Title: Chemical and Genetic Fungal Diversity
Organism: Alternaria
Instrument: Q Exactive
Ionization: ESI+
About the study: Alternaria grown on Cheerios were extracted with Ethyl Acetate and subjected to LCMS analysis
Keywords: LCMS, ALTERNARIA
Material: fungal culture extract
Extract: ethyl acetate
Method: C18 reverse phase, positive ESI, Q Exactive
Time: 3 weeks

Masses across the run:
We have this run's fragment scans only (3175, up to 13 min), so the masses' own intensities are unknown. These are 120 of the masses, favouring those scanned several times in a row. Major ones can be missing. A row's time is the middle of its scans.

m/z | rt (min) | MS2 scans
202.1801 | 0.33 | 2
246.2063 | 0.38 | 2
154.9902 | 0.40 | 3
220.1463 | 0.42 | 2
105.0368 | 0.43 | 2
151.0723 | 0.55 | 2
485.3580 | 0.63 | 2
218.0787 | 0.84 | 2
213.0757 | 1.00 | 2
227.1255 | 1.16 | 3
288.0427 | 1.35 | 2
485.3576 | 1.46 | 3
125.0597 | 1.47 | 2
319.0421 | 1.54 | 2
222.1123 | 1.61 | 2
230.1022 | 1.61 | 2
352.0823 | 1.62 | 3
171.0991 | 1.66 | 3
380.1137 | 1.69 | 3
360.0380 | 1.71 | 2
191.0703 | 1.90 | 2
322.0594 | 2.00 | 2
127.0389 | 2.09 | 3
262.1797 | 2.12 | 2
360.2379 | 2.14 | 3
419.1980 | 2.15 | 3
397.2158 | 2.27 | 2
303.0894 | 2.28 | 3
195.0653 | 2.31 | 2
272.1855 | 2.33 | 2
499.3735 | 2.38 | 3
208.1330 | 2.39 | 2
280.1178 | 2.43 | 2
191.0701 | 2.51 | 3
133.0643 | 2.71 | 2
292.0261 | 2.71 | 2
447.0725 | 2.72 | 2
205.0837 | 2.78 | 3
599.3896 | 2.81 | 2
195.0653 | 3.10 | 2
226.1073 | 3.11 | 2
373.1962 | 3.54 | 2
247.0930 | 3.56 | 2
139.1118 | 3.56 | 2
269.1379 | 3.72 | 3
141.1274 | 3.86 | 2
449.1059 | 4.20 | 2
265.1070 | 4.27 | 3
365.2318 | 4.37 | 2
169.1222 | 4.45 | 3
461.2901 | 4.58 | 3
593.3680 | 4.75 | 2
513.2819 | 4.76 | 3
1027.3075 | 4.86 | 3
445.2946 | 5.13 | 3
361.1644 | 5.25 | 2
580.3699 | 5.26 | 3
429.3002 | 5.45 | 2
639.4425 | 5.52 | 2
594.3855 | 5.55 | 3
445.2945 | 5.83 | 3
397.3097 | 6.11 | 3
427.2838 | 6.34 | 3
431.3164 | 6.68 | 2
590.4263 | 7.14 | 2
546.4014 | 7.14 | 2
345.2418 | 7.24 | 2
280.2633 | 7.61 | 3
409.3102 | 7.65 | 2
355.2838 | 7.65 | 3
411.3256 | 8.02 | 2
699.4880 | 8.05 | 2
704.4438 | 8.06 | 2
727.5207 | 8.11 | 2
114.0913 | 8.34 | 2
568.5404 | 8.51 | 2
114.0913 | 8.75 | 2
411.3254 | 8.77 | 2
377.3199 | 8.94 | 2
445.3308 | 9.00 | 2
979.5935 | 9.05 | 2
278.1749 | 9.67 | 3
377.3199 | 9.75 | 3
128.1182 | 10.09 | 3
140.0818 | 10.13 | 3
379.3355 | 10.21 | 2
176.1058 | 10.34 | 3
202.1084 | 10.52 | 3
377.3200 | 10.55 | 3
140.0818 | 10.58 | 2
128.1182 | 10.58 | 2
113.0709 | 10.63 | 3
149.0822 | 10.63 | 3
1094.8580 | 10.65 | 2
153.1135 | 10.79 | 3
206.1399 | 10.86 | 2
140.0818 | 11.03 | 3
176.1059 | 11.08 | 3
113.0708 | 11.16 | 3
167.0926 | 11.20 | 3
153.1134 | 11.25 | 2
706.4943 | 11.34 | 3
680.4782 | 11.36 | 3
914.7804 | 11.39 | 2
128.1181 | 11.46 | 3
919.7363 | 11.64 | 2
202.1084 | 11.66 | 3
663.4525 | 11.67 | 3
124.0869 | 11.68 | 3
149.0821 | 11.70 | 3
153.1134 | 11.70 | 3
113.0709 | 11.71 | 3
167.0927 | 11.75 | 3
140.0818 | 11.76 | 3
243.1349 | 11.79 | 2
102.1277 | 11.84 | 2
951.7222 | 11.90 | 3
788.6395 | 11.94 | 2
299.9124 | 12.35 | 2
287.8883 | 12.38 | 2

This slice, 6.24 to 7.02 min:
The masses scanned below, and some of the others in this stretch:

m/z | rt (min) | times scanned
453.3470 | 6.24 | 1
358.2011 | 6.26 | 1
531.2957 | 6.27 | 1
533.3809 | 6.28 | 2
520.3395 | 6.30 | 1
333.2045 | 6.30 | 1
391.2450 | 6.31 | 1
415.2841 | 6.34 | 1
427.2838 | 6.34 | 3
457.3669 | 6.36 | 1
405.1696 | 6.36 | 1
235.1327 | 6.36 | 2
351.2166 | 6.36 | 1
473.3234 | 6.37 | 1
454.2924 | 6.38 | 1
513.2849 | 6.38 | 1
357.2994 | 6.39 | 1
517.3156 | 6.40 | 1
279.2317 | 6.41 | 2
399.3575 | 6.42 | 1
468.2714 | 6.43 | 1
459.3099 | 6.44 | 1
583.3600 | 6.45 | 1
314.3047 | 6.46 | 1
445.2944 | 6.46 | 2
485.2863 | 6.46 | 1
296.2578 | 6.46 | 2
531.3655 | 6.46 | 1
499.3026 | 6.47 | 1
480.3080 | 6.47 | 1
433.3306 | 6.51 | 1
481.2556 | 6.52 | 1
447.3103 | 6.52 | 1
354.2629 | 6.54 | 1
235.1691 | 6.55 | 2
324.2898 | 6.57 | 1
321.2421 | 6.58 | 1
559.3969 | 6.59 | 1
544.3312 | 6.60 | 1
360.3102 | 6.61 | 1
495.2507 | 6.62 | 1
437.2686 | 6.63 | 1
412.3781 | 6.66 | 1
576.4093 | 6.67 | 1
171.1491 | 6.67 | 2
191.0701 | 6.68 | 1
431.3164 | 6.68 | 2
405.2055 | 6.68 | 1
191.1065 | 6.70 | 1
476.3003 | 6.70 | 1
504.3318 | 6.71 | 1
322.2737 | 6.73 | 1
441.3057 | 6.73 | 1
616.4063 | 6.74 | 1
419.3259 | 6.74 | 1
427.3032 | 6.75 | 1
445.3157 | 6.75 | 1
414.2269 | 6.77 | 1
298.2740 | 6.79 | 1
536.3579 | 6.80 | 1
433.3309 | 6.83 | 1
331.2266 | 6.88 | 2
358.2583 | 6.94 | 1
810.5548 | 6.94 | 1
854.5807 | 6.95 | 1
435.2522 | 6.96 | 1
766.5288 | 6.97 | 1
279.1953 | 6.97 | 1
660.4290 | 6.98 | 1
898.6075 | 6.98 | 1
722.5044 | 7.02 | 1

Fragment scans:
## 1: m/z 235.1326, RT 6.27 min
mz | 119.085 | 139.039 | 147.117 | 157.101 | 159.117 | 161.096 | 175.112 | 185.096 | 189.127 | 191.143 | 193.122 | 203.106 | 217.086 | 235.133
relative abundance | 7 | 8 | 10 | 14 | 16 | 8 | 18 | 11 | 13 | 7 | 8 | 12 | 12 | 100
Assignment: Composition C14H19O3+; not identified further. Likely class: Pyrans.
Assigned peaks:
  119.085: C9H11+
  139.039: C7H7O3+ (loss of C7H12)
  147.117: C11H15+ (loss of C3H4O3)
  157.101: C12H13+ (loss of C2H6O3)
  159.117: C12H15+ (loss of C2H4O3)
  161.096: C11H13O+ (loss of C3H6O2)
  175.112: C12H15O+ (loss of C2H4O2)
  185.096: C13H13O+
  189.127: C13H17O+ (loss of CH2O2)
  191.143: C13H19O+ (loss of CO2)
  193.122: C12H17O2+ (loss of C2H2O)
  203.106: C13H15O2+ (loss of CH4O)
  235.133: C14H19O3+ precursor

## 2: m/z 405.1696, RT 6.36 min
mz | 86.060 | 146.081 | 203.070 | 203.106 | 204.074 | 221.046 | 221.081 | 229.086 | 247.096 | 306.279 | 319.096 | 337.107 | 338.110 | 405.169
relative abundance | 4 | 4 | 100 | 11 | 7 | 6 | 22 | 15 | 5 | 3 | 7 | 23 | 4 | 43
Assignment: Composition C25H25O5+; not identified further.
Assigned peaks:
  203.070: C12H11O3+
  203.106: C13H15O2+
  221.081: C12H13O4+
  229.086: C14H13O3+
  247.096: C14H15O4+
  319.096: C20H15O4+ (loss of C5H10O)
  337.107: C20H17O5+ (loss of C5H8)
  405.169: C25H25O5+ precursor

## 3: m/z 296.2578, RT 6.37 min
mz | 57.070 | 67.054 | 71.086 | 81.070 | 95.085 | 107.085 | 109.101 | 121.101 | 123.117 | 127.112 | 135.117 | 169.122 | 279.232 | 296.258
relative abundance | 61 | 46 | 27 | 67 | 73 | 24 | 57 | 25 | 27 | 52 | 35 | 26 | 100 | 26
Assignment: Composition C18H34NO2+; not identified further.
Assigned peaks:
  57.070: C4H9+
  67.054: C5H7+
  71.086: C5H11+
  81.070: C6H9+
  95.085: C7H11+
  107.085: C8H11+
  109.101: C8H13+
  121.101: C9H13+
  123.117: C9H15+
  127.112: C8H15O+
  135.117: C10H15+
  169.122: C10H17O2+
  279.232: C18H31O2+ (loss of NH3)
  296.258: C18H34NO2+ precursor

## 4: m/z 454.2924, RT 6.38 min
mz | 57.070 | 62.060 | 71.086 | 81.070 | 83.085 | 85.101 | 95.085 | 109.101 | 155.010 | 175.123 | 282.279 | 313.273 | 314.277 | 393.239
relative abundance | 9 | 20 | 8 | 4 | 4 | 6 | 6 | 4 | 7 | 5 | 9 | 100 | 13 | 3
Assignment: lysophosphatidylethanolamine; LPE 16:0; C21H44NO7P; [M+H]+.
Assigned peaks:
  57.070: C4H9+
  62.060: C2H8NO+
  71.086: C5H11+
  81.070: C6H9+
  85.101: C6H13+
  95.085: C7H11+
  109.101: C8H13+
  155.010: C3H8O5P+
  282.279: C18H36NO+
  313.273: C19H37O3+

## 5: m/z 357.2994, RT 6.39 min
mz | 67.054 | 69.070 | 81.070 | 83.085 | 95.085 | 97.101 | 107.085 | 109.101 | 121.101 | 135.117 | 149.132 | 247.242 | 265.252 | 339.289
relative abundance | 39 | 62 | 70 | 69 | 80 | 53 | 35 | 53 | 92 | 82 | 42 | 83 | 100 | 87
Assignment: Lipid MG 18:1 (C21H40O4, [M+H]+), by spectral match. (monoacylglycerol).
Assigned peaks:
  67.054: C5H7+
  69.070: C5H9+
  81.070: C6H9+
  83.085: C6H11+
  95.085: C7H11+
  97.101: C7H13+
  107.085: C8H11+
  109.101: C8H13+
  121.101: C9H13+
  135.117: C10H15+
  149.132: C11H17+
  247.242: C18H31+
  265.252: C18H33O+ (loss of C3H8O3)
  339.289: C21H39O3+ (loss of H2O)

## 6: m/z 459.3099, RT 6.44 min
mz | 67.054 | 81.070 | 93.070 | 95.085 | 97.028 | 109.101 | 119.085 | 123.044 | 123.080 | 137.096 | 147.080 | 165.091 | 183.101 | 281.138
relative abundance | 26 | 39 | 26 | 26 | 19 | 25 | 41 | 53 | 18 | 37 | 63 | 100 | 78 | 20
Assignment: Composition C28H43O5+; not identified further.
Assigned peaks:
  67.054: C5H7+
  81.070: C6H9+
  93.070: C7H9+
  95.085: C7H11+
  97.028: C5H5O2+
  109.101: C8H13+
  119.085: C9H11+
  123.044: C7H7O2+
  123.080: C8H11O+
  137.096: C9H13O+
  147.080: C10H11O+
  165.091: C10H13O2+
  183.101: C10H15O3+
  281.138: C15H21O5+

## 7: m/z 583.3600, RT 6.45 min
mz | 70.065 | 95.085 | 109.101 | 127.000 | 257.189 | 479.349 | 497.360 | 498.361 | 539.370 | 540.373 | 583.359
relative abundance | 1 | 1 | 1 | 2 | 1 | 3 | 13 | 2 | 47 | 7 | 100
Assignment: Ion C33H52NaO7+, likely [M+Na]+ of C33H52O7; structure open.
Assigned peaks:
  127.000: C3H4NaO4+
  479.349: C30H48NaO3+
  497.360: C30H50NaO4+ (loss of C3H2O3)
  539.370: C32H52NaO5+ (loss of CO2)
  583.359: C33H52NaO7+ precursor

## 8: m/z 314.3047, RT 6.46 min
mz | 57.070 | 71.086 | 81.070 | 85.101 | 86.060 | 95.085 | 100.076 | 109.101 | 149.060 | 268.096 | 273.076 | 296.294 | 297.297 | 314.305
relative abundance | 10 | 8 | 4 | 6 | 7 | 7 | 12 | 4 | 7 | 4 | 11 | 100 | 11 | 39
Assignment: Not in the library, but it fragments like SPB 18:0;O offset by +27.9949 = +CO. So [M+H]+ of C19H39NO2. The formula is firmer than the structure.
Assigned peaks:
  57.070: C4H9+
  71.086: C5H11+
  85.101: C6H13+
  86.060: C4H8NO+
  296.294: C19H38NO+ (loss of H2O)
  314.305: C19H40NO2+ precursor

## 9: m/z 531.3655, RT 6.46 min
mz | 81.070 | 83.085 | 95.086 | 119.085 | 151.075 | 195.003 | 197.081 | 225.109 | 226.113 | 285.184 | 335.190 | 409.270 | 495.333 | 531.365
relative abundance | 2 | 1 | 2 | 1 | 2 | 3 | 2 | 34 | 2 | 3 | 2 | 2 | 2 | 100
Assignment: Ion C30H52NaO6+, likely [M+Na]+ of C30H52O6; structure open.
Assigned peaks:
  81.070: C6H9+
  83.085: C6H11+
  95.086: C7H11+
  119.085: C9H11+
  151.075: C9H11O2+
  197.081: C10H13O4+
  225.109: C10H18NaO4+
  285.184: C19H25O2+
  531.365: C30H52NaO6+ precursor

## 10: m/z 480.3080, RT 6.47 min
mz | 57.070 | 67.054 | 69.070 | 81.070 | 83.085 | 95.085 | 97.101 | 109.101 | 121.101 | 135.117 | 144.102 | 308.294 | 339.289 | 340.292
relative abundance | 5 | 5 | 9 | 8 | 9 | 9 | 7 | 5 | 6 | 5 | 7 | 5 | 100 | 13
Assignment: [M+H]+ of LPE 18:1, C23H46NO7P (rule-based lipid annotation).
Assigned peaks:
  57.070: C4H9+
  67.054: C5H7+
  69.070: C5H9+
  81.070: C6H9+
  83.085: C6H11+
  95.085: C7H11+
  97.101: C7H13+
  109.101: C8H13+
  121.101: C9H13+
  135.117: C10H15+
  144.102: C7H14NO2+
  308.294: C20H38NO+
  339.289: C21H39O3+

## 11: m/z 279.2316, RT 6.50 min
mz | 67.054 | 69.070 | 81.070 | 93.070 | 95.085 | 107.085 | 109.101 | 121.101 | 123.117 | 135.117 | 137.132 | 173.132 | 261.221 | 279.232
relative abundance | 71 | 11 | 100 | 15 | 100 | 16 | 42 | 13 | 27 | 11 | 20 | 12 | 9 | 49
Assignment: Composition C18H31O2+; not identified further. Likely class: Fatty Acyls.
Assigned peaks:
  67.054: C5H7+
  69.070: C5H9+
  81.070: C6H9+
  93.070: C7H9+
  95.085: C7H11+
  107.085: C8H11+
  109.101: C8H13+
  121.101: C9H13+
  123.117: C9H15+
  135.117: C10H15+
  137.132: C10H17+
  261.221: C18H29O+ (loss of H2O)
  279.232: C18H31O2+ precursor

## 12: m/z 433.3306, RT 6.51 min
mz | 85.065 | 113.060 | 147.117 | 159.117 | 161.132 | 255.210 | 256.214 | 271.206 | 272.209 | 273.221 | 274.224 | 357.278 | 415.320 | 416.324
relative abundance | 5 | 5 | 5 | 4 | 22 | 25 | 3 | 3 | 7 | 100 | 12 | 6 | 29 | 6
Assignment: Ion C27H45O4+, likely [M+H]+ of C27H44O4; structure open.
Assigned peaks:
  85.065: C5H9O+
  113.060: C6H9O2+
  147.117: C11H15+
  161.132: C12H17+
  255.210: C19H27+
  273.221: C19H29O+
  357.278: C24H37O2+ (loss of C3H8O2)
  415.320: C27H43O3+ (loss of H2O)

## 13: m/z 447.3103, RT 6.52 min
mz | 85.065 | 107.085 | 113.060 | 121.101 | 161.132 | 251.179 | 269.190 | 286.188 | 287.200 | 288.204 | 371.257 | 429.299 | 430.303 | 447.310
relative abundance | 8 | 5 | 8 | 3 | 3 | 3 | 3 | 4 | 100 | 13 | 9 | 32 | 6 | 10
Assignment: Composition C27H43O5+; not identified further.
Assigned peaks:
  85.065: C5H9O+
  107.085: C8H11+
  113.060: C6H9O2+
  287.200: C19H27O2+
  371.257: C24H35O3+ (loss of C3H8O2)
  429.299: C27H41O4+ (loss of H2O)
  447.310: C27H43O5+ precursor

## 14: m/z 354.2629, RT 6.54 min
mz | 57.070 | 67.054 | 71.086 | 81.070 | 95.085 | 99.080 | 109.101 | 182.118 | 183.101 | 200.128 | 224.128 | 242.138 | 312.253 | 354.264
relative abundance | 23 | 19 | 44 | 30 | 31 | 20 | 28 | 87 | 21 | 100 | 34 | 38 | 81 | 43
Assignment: Composition C20H36NO4+; not identified further.
Assigned peaks:
  57.070: C4H9+
  67.054: C5H7+
  71.086: C5H11+
  81.070: C6H9+
  95.085: C7H11+
  99.080: C6H11O+
  109.101: C8H13+
  182.118: C10H16NO2+
  183.101: C10H15O3+
  200.128: C10H18NO3+
  224.128: C12H18NO3+
  242.138: C12H20NO4+
  312.253: C18H34NO3+ (loss of C2H2O)
  354.264: C20H36NO4+ precursor

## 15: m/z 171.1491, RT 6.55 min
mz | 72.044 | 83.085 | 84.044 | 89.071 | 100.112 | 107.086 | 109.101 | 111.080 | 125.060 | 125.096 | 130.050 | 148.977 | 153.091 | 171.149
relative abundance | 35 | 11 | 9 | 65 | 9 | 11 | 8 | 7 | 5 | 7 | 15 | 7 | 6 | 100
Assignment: Ion C9H19N2O+, likely [M+H]+ of C9H18N2O; structure open.
Assigned peaks:
  72.044: C3H6NO+ (loss of C6H13N)
  83.085: C6H11+ (loss of C3H8N2O)
  84.044: C4H6NO+ (loss of C5H13N)
  89.071: C3H9N2O+ (loss of C6H10)
  100.112: C6H14N+ (loss of C3H5NO)
  107.086: C8H11+
  109.101: C8H13+ (loss of CH6N2O)
  111.080: C7H11O+ (loss of C2H8N2)
  125.096: C8H13O+ (loss of CH6N2)
  171.149: C9H19N2O+ precursor
Chance of each structure for C9H18N2O [M+H]+:
  3-Cyclohexyl-1,1-dimethylurea, CN(C)C(=O)NC1CCCCC1 0.14
  none of these 0.86

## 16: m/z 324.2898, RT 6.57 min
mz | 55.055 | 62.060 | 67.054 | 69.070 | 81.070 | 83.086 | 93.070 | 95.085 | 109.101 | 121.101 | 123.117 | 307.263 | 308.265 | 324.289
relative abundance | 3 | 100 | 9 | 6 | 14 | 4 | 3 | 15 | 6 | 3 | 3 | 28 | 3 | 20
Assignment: Composition C20H38NO2+; not identified further. Likely class: Organonitrogen compounds.
Assigned peaks:
  62.060: C2H8NO+
  67.054: C5H7+
  69.070: C5H9+
  81.070: C6H9+
  95.085: C7H11+
  109.101: C8H13+
  307.263: C20H35O2+ (loss of NH3)
  324.289: C20H38NO2+ precursor

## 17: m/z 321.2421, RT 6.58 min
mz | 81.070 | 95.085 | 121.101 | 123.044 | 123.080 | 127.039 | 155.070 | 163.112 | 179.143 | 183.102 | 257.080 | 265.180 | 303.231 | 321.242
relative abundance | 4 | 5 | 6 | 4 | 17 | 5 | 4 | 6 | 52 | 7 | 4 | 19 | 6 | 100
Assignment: Composition C20H33O3+; not identified further.
Assigned peaks:
  81.070: C6H9+
  95.085: C7H11+
  121.101: C9H13+
  123.044: C7H7O2+
  123.080: C8H11O+
  127.039: C6H7O3+
  155.070: C8H11O3+
  163.112: C11H15O+
  179.143: C12H19O+
  183.102: C10H15O3+
  265.180: C16H25O3+ (loss of C4H8)
  303.231: C20H31O2+ (loss of H2O)
  321.242: C20H33O3+ precursor

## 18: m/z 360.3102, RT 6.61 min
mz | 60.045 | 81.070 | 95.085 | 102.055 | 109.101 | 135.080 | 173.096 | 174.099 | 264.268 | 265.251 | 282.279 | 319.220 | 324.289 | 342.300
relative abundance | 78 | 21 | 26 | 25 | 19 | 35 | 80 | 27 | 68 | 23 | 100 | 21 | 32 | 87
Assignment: C20H41NO4, [M+H]+: Cer 20:0;O3 or an isomer (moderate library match). Belongs to ceramide.
Assigned peaks:
  60.045: C2H6NO+
  81.070: C6H9+
  95.085: C7H11+
  102.055: C4H8NO2+
  109.101: C8H13+
  264.268: C18H34N+
  282.279: C18H36NO+ (loss of C2H6O3)
  324.289: C20H38NO2+ (loss of 2 H2O)
  342.300: C20H40NO3+ (loss of H2O)

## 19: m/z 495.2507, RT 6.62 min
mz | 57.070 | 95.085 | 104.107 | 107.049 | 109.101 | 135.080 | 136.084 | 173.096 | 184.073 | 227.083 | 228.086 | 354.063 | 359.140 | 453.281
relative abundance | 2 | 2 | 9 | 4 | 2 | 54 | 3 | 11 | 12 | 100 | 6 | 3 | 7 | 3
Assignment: Ion C27H40ClO6+, likely [M+H]+ of C27H39ClO6; structure open.
Assigned peaks:
  135.080: C9H11O+
  173.096: C12H13O+
  227.083: C12H16ClO2+
Chance of each structure for C27H39ClO6 [M+H]+:
  CCCCOCCOCC(O)COc1ccc(C(C)(C)c2ccc(OCC(O)CCl)cc2)cc1 (in silico) 0.22
  none of these 0.78

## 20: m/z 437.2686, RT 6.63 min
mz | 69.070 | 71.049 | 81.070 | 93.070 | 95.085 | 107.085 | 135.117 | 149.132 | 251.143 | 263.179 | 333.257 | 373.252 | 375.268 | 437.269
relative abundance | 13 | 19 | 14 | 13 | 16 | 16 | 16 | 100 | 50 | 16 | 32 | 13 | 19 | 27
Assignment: Best ion formula, uncertain: C28H37O4+.
Assigned peaks:
  69.070: C5H9+
  71.049: C4H7O+
  81.070: C6H9+
  93.070: C7H9+
  95.085: C7H11+
  107.085: C8H11+
  135.117: C10H15+
  149.132: C11H17+
  251.143: C18H19O+
  263.179: C20H23+
  333.257: C25H33+
  373.252: C27H33O+ (loss of CH2O2 + H2O)
  375.268: C27H35O+ (loss of CH2O3)
  437.269: C28H37O4+ precursor

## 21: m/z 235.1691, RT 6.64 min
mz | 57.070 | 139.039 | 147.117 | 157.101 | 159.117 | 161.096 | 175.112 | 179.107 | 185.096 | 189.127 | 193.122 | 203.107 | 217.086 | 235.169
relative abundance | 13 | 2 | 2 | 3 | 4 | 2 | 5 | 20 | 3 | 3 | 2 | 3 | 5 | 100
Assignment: Ion C15H23O2+, likely [M+H]+ of C15H22O2; structure open.
Assigned peaks:
  57.070: C4H9+
  147.117: C11H15+ (loss of C4H8O2)
  157.101: C12H13+
  159.117: C12H15+ (loss of C3H8O2)
  161.096: C11H13O+ (loss of C4H10O)
  175.112: C12H15O+ (loss of C3H8O)
  179.107: C11H15O2+ (loss of C4H8)
  189.127: C13H17O+ (loss of C2H6O)
  193.122: C12H17O2+ (loss of C3H6)
  235.169: C15H23O2+ precursor
Chance of each structure for C15H22O2 [M+H]+:
  3,5-Ditert-butyl-4-hydroxybenzaldehyde, CC(C)(C)c1cc(C=O)cc(C(C)(C)C)c1O 0.37
  3,5-Di-tert-butylsalicylaldehyde, CC(C)(C)c1cc(C=O)c(O)c(C(C)(C)C)c1 0.19
  3,5-Di-tert-butylbenzoic acid, CC(C)(C)c1cc(C(=O)O)cc(C(C)(C)C)c1 0.04
  none of these 0.40

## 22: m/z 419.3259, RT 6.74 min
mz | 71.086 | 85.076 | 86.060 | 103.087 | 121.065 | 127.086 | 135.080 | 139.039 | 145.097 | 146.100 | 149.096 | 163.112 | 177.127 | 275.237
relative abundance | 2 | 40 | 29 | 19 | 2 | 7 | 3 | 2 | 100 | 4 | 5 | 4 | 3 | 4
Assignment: Tentative formulas, best first: C25H43N2O3+, score 0.65. If right, neutral C25H42N2O3, [M+H]+. Assuming C25H43N2O3+: assigned product ions: 149.096 C10H13O+, 145.097 C6H13N2O2+, 127.086 C6H11N2O+, 103.087 C4H11N2O+, 86.060 C4H8NO+, 85.076 C4H9N2+.

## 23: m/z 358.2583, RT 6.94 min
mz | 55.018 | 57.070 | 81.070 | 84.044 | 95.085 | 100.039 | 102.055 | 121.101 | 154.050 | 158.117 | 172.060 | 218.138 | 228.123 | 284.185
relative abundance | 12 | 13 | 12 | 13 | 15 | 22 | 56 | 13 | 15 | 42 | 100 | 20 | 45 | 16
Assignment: Ion C19H36NO5+, likely [M+H]+ of C19H35NO5; structure open. Likely class: Carboxylic acids and derivatives.
Assigned peaks:
  55.018: C3H3O+
  57.070: C4H9+
  81.070: C6H9+
  84.044: C4H6NO+
  95.085: C7H11+
  100.039: C4H6NO2+
  102.055: C4H8NO2+
  121.101: C9H13+
  154.050: C7H8NO3+
  158.117: C8H16NO2+
  172.060: C7H10NO4+
  218.138: C10H20NO4+
  228.123: C11H18NO4+
  284.185: C15H26NO4+ (loss of C4H10O)

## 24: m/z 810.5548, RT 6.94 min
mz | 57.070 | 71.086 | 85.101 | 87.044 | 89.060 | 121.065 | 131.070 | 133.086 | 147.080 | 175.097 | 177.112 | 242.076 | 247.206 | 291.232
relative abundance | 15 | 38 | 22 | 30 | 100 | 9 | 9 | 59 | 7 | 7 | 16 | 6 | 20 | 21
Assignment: [M+NH4]+ of C41H76O14; a weak lead is CCCCCCCCCc1ccc(OCCOCCOCCOCCOCCOCCOCCOCCOCCOCCOCCOCCOCCO)cc1 or something close to it.
Assigned peaks:
  57.070: C4H9+
  71.086: C5H11+
  85.101: C6H13+
  87.044: C4H7O2+
  89.060: C4H9O2+
  121.065: C8H9O+
  131.070: C6H11O3+
  133.086: C6H13O3+
  147.080: C10H11O+
  175.097: C8H15O4+
  177.112: C8H17O4+
  247.206: C17H27O+
  291.232: C19H31O2+
Chance of each structure for C41H76O14 [M+NH4]+:
  CCCCCCCCCc1ccc(OCCOCCOCCOCCOCCOCCOCCOCCOCCOCCOCCOCCOCCO)cc1 0.23
  CCCCCCC(C)(C)c1ccc(OCCOCCOCCOCCOCCOCCOCCOCCOCCOCCOCCOCCOCCO)cc1 0.05
  CCC(C)CCC(CC)c1ccc(OCCOCCOCCOCCOCCOCCOCCOCCOCCOCCOCCOCCOCCO)cc1 0.05
  CCCCCC(C)(CC)c1ccc(OCCOCCOCCOCCOCCOCCOCCOCCOCCOCCOCCOCCOCCO)cc1 0.03
  none of these 0.64

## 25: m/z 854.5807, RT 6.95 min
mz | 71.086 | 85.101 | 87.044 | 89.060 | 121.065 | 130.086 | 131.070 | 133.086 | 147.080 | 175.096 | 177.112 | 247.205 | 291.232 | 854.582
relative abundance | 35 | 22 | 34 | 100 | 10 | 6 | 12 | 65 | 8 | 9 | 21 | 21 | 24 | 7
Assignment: [M+NH4]+ of C43H80O15; a weak lead is CCCCCCCCCc1ccc(OCCOCCOCCOCCOCCOCCOCCOCCOCCOCCOCCOCCOCCOCCO)cc1 or something close to it. Likely class: Phenol ethers.
Assigned peaks:
  71.086: C5H11+
  85.101: C6H13+
  87.044: C4H7O2+
  89.060: C4H9O2+
  121.065: C8H9O+
  131.070: C6H11O3+
  133.086: C6H13O3+
  147.080: C10H11O+
  175.096: C8H15O4+
  177.112: C8H17O4+
  247.205: C17H27O+
  291.232: C19H31O2+
  854.582: C43H84NO15+ precursor
Chance of each structure for C43H80O15 [M+NH4]+:
  CCCCCCCCCc1ccc(OCCOCCOCCOCCOCCOCCOCCOCCOCCOCCOCCOCCOCCOCCO)cc1 0.33
  CCC(C)CCC(CC)c1ccc(OCCOCCOCCOCCOCCOCCOCCOCCOCCOCCOCCOCCOCCOCCO)cc1 0.06
  CCCCCCC(C)(C)c1ccc(OCCOCCOCCOCCOCCOCCOCCOCCOCCOCCOCCOCCOCCOCCO)cc1 0.04
  none of these 0.57

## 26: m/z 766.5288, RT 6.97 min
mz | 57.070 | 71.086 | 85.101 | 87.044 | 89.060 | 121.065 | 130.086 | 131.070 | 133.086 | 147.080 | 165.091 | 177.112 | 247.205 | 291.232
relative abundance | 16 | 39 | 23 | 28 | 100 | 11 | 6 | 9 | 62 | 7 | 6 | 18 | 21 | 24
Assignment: [M+NH4]+ of C39H72O13; a weak lead is CCCCCCCCCc1ccc(OCCOCCOCCOCCOCCOCCOCCOCCOCCOCCOCCOCCO)cc1 or something close to it.
Assigned peaks:
  57.070: C4H9+
  71.086: C5H11+
  85.101: C6H13+
  87.044: C4H7O2+
  89.060: C4H9O2+
  121.065: C8H9O+
  131.070: C6H11O3+
  133.086: C6H13O3+
  147.080: C10H11O+
  165.091: C10H13O2+
  177.112: C8H17O4+
  247.205: C17H27O+
  291.232: C19H31O2+
Chance of each structure for C39H72O13 [M+NH4]+:
  CCCCCCCCCc1ccc(OCCOCCOCCOCCOCCOCCOCCOCCOCCOCCOCCOCCO)cc1 0.33
  CCCCCCC(C)(C)c1ccc(OCCOCCOCCOCCOCCOCCOCCOCCOCCOCCOCCOCCO)cc1 0.04
  none of these 0.63

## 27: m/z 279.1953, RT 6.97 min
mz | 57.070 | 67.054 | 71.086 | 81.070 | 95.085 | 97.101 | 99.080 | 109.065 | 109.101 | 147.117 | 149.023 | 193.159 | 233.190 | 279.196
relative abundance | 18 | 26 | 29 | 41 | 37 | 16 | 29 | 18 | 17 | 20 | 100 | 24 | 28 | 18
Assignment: Composition C17H27O3+; not identified further. A better scan would help confirm this.
Assigned peaks:
  57.070: C4H9+
  67.054: C5H7+
  71.086: C5H11+
  81.070: C6H9+
  95.085: C7H11+
  97.101: C7H13+
  99.080: C6H11O+
  109.065: C7H9O+
  109.101: C8H13+
  147.117: C11H15+
  193.159: C13H21O+ (loss of C4H6O2)
  233.190: C16H25O+ (loss of CH2O2)
  279.196: C17H27O3+ precursor

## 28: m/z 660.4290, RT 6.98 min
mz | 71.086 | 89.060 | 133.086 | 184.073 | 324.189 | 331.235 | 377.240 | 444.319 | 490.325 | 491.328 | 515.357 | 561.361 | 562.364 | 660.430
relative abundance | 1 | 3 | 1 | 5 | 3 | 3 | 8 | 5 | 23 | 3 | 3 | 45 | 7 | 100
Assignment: [M+Na]+ of C33H59N5O7; a weak lead is Isariin, CCCCCCCCCC1CC(=O)NCC(=O)NC(C(C)C)C(=O)NC(CC(C)C)C(=O)NC(C)C(=O)NC(C(C)C)C(=O)O1 or something close to it.
Assigned peaks:
  324.189: C14H27N3NaO4+
  331.235: C18H32N2NaO2+
  515.357: C27H48N4NaO4+
  561.361: C28H50N4NaO6+ (loss of C5H9NO)
  660.430: C33H59N5NaO7+ precursor
Chance of each structure for C33H59N5O7 [M+Na]+:
  Isariin, CCCCCCCCCC1CC(=O)NCC(=O)NC(C(C)C)C(=O)NC(CC(C)C)C(=O)NC(C)C(=O)NC(C(C)C)C(=O)O1 0.16
  CCCCCCCC(C)C1CC(=O)NCC(=O)NC(C(C)C)C(=O)NC(CC(C)C)C(=O)NC(C)C(=O)NC(C(C)C)C(=O)O1 (in silico) 0.05
  CCCCCCCCCC1CC(=O)NCC(=O)NC(C(C)C)C(=O)NC(C(C)CC)C(=O)NC(C)C(=O)NC(C(C)C)C(=O)O1 0.03
  none of these 0.76

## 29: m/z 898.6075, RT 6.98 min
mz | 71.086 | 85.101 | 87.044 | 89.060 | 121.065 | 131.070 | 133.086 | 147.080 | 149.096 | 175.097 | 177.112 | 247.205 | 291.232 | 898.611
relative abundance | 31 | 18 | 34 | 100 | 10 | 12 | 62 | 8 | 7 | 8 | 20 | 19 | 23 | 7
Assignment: [M+NH4]+ of C45H84O16; a weak lead is CCCCCCCCCc1ccc(OCCOCCOCCOCCOCCOCCOCCOCCOCCOCCOCCOCCOCCOCCOCCO)cc1 or something close to it.
Assigned peaks:
  71.086: C5H11+
  85.101: C6H13+
  87.044: C4H7O2+
  89.060: C4H9O2+
  121.065: C8H9O+
  131.070: C6H11O3+
  133.086: C6H13O3+
  147.080: C10H11O+
  149.096: C10H13O+
  175.097: C8H15O4+
  177.112: C8H17O4+
  247.205: C17H27O+
  291.232: C19H31O2+
  898.611: C45H88NO16+ precursor
Chance of each structure for C45H84O16 [M+NH4]+:
  CCCCCCCCCc1ccc(OCCOCCOCCOCCOCCOCCOCCOCCOCCOCCOCCOCCOCCOCCOCCO)cc1 0.39
  CCC(C)CCC(CC)c1ccc(OCCOCCOCCOCCOCCOCCOCCOCCOCCOCCOCCOCCOCCOCCOCCO)cc1 0.04
  none of these 0.57

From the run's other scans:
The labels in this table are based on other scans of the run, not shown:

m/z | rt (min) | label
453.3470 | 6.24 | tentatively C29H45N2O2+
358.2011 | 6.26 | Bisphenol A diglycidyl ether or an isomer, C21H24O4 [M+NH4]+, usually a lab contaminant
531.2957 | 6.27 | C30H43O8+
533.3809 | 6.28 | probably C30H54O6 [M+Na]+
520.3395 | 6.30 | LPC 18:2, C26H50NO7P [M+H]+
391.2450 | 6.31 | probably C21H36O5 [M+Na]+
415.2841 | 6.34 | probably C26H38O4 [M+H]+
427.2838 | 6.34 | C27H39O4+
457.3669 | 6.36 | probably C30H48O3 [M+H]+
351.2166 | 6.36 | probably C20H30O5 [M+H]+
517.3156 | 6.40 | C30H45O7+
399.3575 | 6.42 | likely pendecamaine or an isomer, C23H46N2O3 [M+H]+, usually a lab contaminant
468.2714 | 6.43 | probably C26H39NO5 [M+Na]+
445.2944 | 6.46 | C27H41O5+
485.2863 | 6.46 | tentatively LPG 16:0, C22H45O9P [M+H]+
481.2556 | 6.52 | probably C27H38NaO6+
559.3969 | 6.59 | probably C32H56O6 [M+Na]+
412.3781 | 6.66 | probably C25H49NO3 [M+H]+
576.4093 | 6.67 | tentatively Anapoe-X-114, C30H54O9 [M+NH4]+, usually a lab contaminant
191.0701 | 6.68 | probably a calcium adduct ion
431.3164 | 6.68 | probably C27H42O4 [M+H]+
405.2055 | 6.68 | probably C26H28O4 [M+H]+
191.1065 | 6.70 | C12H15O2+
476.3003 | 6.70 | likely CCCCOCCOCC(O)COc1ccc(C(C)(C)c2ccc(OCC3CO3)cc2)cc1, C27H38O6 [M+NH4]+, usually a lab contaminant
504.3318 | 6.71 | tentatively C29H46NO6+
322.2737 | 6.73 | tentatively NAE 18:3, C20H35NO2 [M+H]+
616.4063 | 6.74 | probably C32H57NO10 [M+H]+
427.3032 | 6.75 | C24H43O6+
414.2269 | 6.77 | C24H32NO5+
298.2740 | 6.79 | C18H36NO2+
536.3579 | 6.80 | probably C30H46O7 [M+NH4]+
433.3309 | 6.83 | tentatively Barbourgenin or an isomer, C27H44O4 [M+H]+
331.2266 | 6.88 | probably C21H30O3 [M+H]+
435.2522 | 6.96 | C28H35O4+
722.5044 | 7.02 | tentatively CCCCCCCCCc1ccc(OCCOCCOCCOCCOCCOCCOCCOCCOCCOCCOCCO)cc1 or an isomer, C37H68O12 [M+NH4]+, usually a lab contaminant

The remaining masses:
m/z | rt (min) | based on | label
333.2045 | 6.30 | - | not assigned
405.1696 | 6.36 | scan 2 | C25H25O5+
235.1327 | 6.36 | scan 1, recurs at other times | C14H19O3+ (perhaps background, or a peak's tail)
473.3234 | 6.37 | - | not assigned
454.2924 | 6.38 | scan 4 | LPE 16:0, C21H44NO7P [M+H]+
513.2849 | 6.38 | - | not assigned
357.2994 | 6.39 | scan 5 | putatively MG 18:1, C21H40O4 [M+H]+
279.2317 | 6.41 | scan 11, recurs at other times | C18H31O2+ (perhaps background, or a peak's tail)
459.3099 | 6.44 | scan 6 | C28H43O5+
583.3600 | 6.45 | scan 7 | probably C33H52O7 [M+Na]+
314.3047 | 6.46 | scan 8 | probably C19H39NO2 [M+H]+
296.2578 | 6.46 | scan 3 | C18H34NO2+
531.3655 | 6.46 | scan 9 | probably C30H52O6 [M+Na]+
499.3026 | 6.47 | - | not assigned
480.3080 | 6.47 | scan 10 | LPE 18:1, C23H46NO7P [M+H]+
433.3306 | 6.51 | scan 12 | probably C27H44O4 [M+H]+
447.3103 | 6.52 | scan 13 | C27H43O5+
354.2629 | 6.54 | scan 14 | C20H36NO4+
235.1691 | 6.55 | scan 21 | probably C15H22O2 [M+H]+
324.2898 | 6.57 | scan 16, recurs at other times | C20H38NO2+ (perhaps background, or a peak's tail)
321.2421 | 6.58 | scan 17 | C20H33O3+
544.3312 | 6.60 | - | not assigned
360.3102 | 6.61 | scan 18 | tentatively Cer 20:0;O3 or an isomer, C20H41NO4 [M+H]+
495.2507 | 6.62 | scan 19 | probably C27H39ClO6 [M+H]+
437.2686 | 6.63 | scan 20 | tentatively C28H37O4+
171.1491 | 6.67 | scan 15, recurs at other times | probably C9H18N2O [M+H]+ (perhaps background, or a peak's tail)
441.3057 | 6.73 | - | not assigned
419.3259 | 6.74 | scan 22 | not assigned
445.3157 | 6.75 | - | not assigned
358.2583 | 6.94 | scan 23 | probably C19H35NO5 [M+H]+
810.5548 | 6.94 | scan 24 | tentatively CCCCCCCCCc1ccc(OCCOCCOCCOCCOCCOCCOCCOCCOCCOCCOCCOCCOCCO)cc1 or an isomer, C41H76O14 [M+NH4]+, usually a lab contaminant
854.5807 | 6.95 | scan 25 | tentatively CCCCCCCCCc1ccc(OCCOCCOCCOCCOCCOCCOCCOCCOCCOCCOCCOCCOCCOCCO)cc1 or an isomer, C43H80O15 [M+NH4]+, usually a lab contaminant
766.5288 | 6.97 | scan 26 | tentatively CCCCCCCCCc1ccc(OCCOCCOCCOCCOCCOCCOCCOCCOCCOCCOCCOCCO)cc1 or an isomer, C39H72O13 [M+NH4]+, usually a lab contaminant
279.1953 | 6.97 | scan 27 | probably C17H27O3+
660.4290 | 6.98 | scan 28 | tentatively Isariin or an isomer, C33H59N5O7 [M+Na]+
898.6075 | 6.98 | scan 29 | tentatively CCCCCCCCCc1ccc(OCCOCCOCCOCCOCCOCCOCCOCCOCCOCCOCCOCCOCCOCCOCCO)cc1 or an isomer, C45H84O16 [M+NH4]+, usually a lab contaminant